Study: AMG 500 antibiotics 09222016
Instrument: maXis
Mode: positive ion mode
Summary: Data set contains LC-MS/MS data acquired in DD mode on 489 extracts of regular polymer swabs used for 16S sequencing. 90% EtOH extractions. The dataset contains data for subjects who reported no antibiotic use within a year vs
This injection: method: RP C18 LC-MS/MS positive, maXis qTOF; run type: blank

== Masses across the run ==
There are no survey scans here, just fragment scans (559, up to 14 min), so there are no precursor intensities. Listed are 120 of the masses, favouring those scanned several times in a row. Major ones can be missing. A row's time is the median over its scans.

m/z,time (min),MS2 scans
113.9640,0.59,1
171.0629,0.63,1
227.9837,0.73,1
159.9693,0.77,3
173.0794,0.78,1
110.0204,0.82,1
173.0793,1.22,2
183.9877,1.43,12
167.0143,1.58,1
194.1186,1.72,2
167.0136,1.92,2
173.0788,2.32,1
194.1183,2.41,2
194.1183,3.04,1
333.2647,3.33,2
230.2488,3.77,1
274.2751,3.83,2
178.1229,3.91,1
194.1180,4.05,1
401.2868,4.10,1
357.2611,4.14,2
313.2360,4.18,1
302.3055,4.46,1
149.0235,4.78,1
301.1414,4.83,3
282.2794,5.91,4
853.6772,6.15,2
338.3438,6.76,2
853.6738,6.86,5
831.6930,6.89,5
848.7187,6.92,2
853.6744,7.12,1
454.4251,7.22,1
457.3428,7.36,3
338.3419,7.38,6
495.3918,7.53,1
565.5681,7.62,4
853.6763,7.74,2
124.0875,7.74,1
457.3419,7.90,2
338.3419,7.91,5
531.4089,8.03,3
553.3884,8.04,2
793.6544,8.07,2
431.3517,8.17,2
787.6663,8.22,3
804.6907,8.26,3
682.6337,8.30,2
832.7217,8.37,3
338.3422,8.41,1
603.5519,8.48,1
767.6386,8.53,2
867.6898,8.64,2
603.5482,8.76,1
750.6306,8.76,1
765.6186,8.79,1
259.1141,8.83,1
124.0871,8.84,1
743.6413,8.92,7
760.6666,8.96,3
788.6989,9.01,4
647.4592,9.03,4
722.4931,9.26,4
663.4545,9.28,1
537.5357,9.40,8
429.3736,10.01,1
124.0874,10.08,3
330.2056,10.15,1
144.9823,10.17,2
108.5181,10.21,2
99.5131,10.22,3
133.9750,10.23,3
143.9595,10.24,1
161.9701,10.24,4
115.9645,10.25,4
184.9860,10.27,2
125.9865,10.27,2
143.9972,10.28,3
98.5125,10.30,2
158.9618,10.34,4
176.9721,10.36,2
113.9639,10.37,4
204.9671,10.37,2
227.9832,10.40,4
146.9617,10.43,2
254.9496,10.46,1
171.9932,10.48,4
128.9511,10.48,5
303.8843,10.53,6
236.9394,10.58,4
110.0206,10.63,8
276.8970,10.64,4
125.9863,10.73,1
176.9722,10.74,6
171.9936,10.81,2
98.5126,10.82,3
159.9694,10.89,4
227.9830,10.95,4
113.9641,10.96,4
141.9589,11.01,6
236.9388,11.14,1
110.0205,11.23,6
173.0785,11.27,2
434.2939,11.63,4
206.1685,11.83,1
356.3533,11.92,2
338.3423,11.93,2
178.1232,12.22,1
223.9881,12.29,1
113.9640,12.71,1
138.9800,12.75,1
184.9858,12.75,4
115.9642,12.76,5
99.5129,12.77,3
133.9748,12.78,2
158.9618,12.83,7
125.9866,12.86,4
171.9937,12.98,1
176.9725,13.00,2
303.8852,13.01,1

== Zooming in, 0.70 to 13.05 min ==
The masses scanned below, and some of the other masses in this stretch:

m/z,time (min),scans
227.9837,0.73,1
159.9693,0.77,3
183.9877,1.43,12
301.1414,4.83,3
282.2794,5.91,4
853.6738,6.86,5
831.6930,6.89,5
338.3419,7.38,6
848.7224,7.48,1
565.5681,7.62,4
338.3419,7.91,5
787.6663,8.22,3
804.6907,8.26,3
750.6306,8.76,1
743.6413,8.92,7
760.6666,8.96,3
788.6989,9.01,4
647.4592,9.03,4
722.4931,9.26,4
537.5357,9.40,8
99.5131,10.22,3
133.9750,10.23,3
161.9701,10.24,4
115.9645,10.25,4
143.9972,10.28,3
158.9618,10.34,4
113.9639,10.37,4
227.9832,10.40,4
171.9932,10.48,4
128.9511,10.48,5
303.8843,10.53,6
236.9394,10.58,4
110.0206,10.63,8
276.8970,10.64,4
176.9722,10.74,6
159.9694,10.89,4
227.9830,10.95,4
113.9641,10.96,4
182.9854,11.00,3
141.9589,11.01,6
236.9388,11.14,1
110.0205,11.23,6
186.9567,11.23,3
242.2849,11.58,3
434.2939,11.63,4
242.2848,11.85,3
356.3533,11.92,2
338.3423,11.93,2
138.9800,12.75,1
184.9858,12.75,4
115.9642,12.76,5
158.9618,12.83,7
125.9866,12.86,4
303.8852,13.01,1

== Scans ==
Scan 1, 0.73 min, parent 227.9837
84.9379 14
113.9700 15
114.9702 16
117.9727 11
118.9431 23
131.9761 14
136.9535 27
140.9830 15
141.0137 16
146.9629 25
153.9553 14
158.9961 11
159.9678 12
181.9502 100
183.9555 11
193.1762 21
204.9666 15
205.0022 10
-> Reads as inorganic or metal-containing ion. This scan alone may not settle the call. Estimated probability 0.71.

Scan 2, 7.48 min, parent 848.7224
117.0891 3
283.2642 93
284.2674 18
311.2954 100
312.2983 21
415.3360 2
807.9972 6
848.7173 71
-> Tentatively CCCCCCCCCCCCCCCCCC(=O)OCCOCCOCCOCCOCCOCCOCCOC(=O)CCCCCCCCCCCCCCC or a related isomer (C48H94O10, [M+NH4]+). Estimated probability 0.53.
Chance of each structure for C48H94O10 [M+NH4]+: CCCCCCCCCCCCCCCCCC(=O)OCCOCCOCCOCCOCCOCCOCCOC(=O)CCCCCCCCCCCCCCC (0.46) | none of these (0.54)
Fragment ions: 848.7173 = C48H98NO10+ (precursor) | 311.2954 = C20H39O2+ | 283.2642 = C18H35O2+

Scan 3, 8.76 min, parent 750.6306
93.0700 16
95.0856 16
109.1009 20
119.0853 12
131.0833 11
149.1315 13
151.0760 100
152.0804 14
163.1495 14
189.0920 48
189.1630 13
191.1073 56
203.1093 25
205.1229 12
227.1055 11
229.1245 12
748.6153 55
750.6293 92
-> No confident formula. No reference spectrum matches.

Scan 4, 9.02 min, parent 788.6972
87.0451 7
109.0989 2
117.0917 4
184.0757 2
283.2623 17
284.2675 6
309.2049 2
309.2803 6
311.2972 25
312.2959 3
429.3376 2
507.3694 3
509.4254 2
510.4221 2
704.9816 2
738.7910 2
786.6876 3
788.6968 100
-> No confident formula. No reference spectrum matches.

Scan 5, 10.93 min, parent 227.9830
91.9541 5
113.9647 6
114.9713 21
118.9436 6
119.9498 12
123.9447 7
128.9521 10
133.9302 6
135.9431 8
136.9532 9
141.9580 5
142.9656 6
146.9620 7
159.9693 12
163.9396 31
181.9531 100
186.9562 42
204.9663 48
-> Reads as inorganic or metal-containing ion. Estimated probability 0.80.

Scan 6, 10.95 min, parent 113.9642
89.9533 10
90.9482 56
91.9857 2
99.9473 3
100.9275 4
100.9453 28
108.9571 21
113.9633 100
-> Likely iron adduct ion: FeC2H4NO+. Estimated probability 0.96.

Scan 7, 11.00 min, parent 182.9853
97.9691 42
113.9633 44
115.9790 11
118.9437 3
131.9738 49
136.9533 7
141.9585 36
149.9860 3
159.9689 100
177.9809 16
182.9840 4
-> Reads as inorganic or metal-containing ion. Estimated probability 0.80.

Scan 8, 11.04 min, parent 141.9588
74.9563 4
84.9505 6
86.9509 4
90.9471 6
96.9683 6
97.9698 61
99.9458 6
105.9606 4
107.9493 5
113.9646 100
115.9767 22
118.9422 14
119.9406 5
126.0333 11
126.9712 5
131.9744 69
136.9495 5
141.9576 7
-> Reads as inorganic or metal-containing ion. Estimated probability 0.80.

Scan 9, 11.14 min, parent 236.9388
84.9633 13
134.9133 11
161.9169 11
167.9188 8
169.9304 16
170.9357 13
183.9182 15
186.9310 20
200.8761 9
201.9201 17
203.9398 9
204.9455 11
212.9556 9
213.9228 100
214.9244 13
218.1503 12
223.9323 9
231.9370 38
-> Reads as inorganic or metal-containing ion. Estimated probability 0.80.

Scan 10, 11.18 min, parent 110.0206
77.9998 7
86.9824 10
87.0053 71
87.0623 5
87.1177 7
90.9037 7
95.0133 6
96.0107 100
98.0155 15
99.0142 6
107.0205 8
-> Reads as inorganic or metal-containing ion. This scan alone may not settle the call. Estimated probability 0.90.

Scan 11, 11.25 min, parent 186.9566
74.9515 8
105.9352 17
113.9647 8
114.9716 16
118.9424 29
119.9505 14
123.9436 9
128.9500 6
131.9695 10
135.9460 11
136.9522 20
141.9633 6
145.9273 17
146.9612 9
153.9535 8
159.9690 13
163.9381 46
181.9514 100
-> Reads as inorganic or metal-containing ion. Estimated probability 0.80.

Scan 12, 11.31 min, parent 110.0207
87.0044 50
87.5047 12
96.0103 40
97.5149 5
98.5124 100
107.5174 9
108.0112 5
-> Reads as inorganic or metal-containing ion. This scan alone may not settle the call. Estimated probability 0.90.

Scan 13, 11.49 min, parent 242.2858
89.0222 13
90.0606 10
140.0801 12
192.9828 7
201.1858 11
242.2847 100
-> Best ion formula, uncertain: C16H36N+. This scan alone may not settle the call.

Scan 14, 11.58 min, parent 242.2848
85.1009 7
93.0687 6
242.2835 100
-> Best ion formula, uncertain: C16H36N+. This scan alone may not settle the call. Estimated probability 0.85.
Fragment ions: 242.2835 = C16H36N+ (precursor) | 85.1009 = C6H13+

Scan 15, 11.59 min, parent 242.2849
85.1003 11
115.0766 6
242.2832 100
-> Composition C16H36N+; not identified further. This scan alone may not settle the call. Estimated probability 0.95.
Fragment ions: 242.2832 = C16H36N+ (precursor) | 85.1003 = C6H13+

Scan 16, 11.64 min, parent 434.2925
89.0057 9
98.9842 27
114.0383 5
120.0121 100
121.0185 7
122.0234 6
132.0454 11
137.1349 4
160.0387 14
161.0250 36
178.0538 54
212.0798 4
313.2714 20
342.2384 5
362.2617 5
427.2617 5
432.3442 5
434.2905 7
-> Best ion formula, uncertain: C22H44NO5S+. Estimated probability 0.80.
Chance of each structure for C22H43NO5S [M+H]+: CCCCCCCCCCCCCCCC(=O)NC(CSCC(O)CO)C(=O)O (0.31) | CCCCCCCCCCCCCCCC(=O)NC(CS)(C(=O)O)C(C)C(O)O (0.08) | CCCCCCCCCCCCCCCC(=O)NC(CS)(CC(O)CO)C(=O)O (0.07) | none of these (0.54)
Fragment ions: 434.2905 = C22H44NO5S+ (precursor) | 178.0538 = C6H12NO3S+ | 132.0454 = C8H6NO+ | 122.0234 = C6H4NO2+ | 120.0121 = C3H6NO2S+ | 89.0057 = C3H5OS+

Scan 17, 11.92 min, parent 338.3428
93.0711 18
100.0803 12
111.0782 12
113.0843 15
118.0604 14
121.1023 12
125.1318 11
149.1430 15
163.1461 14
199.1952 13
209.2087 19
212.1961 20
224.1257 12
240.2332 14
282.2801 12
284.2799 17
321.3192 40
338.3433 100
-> Best ion formula, uncertain: C22H44NO+. This scan alone may not settle the call.

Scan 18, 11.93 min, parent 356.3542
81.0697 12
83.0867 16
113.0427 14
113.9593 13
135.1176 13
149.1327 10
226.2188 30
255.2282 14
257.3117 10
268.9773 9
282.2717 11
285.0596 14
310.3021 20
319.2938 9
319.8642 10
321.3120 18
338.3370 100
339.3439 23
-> Best ion formula, uncertain: C22H46NO2+. This scan alone may not settle the call. Some main peaks are unassigned, so the spectrum may be mixed.

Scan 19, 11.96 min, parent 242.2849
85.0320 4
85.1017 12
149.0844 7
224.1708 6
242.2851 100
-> Composition C16H36N+; not identified further.

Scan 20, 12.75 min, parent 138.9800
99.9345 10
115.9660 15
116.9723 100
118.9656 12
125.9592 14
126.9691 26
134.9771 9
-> Reads as inorganic or metal-containing ion. Estimated probability 0.80.

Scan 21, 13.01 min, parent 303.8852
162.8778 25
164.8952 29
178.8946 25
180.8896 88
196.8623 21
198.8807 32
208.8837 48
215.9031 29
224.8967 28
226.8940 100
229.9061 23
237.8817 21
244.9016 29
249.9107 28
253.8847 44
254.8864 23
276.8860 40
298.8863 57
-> Reads as inorganic or metal-containing ion. This scan alone may not settle the call. Estimated probability 0.67.

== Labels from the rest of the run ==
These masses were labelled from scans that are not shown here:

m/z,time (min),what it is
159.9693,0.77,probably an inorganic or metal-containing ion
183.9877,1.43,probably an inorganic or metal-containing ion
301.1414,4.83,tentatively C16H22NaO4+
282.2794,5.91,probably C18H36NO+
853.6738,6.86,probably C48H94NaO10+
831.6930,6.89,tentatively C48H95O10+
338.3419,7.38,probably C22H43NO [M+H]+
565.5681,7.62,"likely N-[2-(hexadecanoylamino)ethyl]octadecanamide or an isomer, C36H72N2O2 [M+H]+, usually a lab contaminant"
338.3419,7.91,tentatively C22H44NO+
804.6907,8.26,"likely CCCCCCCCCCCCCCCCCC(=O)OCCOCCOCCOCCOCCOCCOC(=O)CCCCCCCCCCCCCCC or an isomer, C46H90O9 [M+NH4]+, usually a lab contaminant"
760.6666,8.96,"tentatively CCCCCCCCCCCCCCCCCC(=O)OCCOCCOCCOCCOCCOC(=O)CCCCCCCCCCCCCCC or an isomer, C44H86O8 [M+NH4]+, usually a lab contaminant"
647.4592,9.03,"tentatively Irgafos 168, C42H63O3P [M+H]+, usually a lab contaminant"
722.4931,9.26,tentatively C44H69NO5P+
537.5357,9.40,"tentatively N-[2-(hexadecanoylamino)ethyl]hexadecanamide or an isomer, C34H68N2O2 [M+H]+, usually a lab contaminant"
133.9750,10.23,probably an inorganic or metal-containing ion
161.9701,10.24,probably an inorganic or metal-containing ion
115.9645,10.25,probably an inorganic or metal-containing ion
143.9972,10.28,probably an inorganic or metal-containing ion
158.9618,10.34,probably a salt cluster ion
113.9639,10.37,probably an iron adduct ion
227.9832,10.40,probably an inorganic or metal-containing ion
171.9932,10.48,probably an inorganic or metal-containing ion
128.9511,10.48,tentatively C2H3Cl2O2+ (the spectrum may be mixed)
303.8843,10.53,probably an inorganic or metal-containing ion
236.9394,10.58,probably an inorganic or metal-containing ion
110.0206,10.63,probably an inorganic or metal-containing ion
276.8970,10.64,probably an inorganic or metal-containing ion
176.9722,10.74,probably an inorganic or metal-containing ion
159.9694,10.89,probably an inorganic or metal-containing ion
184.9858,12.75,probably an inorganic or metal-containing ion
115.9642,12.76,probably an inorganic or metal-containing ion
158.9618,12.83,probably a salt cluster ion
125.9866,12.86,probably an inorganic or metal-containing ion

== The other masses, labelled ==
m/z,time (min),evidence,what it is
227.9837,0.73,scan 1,probably an inorganic or metal-containing ion
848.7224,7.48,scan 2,"tentatively CCCCCCCCCCCCCCCCCC(=O)OCCOCCOCCOCCOCCOCCOCCOC(=O)CCCCCCCCCCCCCCC or an isomer, C48H94O10 [M+NH4]+, usually a lab contaminant"
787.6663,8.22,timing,"probably [M+H]+ of the molecule that gives 804.6907 (C46H90O9), usually a lab contaminant"
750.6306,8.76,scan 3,unlabelled
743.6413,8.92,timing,"probably [M+H]+ of the molecule that gives 760.6666 (C44H86O8), usually a lab contaminant"
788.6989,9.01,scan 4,unlabelled
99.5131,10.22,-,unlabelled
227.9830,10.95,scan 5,probably an inorganic or metal-containing ion
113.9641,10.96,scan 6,probably an iron adduct ion
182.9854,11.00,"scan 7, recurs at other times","probably an inorganic or metal-containing ion (perhaps background, or a peak's tail)"
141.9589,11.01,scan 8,probably an inorganic or metal-containing ion
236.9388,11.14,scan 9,probably an inorganic or metal-containing ion
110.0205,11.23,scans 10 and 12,probably an inorganic or metal-containing ion
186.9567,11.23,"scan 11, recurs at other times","probably an inorganic or metal-containing ion (perhaps background, or a peak's tail)"
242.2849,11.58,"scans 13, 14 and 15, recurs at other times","tentatively C16H36N+ (perhaps background, or a peak's tail)"
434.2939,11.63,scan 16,tentatively C22H44NO5S+
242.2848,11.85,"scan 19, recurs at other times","probably C16H36N+ (perhaps background, or a peak's tail)"
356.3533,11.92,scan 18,tentatively C22H46NO2+ (the spectrum may be mixed)
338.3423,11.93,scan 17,tentatively C22H44NO+
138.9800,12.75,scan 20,probably an inorganic or metal-containing ion
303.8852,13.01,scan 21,probably an inorganic or metal-containing ion

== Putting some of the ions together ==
- At 8.26 min, 2 masses probably come from one molecule, likely CCCCCCCCCCCCCCCCCC(=O)OCCOCCOCCOCCOCCOCCOC(=O)CCCCCCCCCCCCCCC or an isomer (C46H90O9), usually a lab contaminant: 804.6907 [M+NH4]+ and 787.6663 [M+H]+.
- At 8.96 min, 2 masses probably come from one molecule, tentatively CCCCCCCCCCCCCCCCCC(=O)OCCOCCOCCOCCOCCOC(=O)CCCCCCCCCCCCCCC or an isomer (C44H86O8), usually a lab contaminant: 760.6666 [M+NH4]+ and 743.6413 [M+H]+.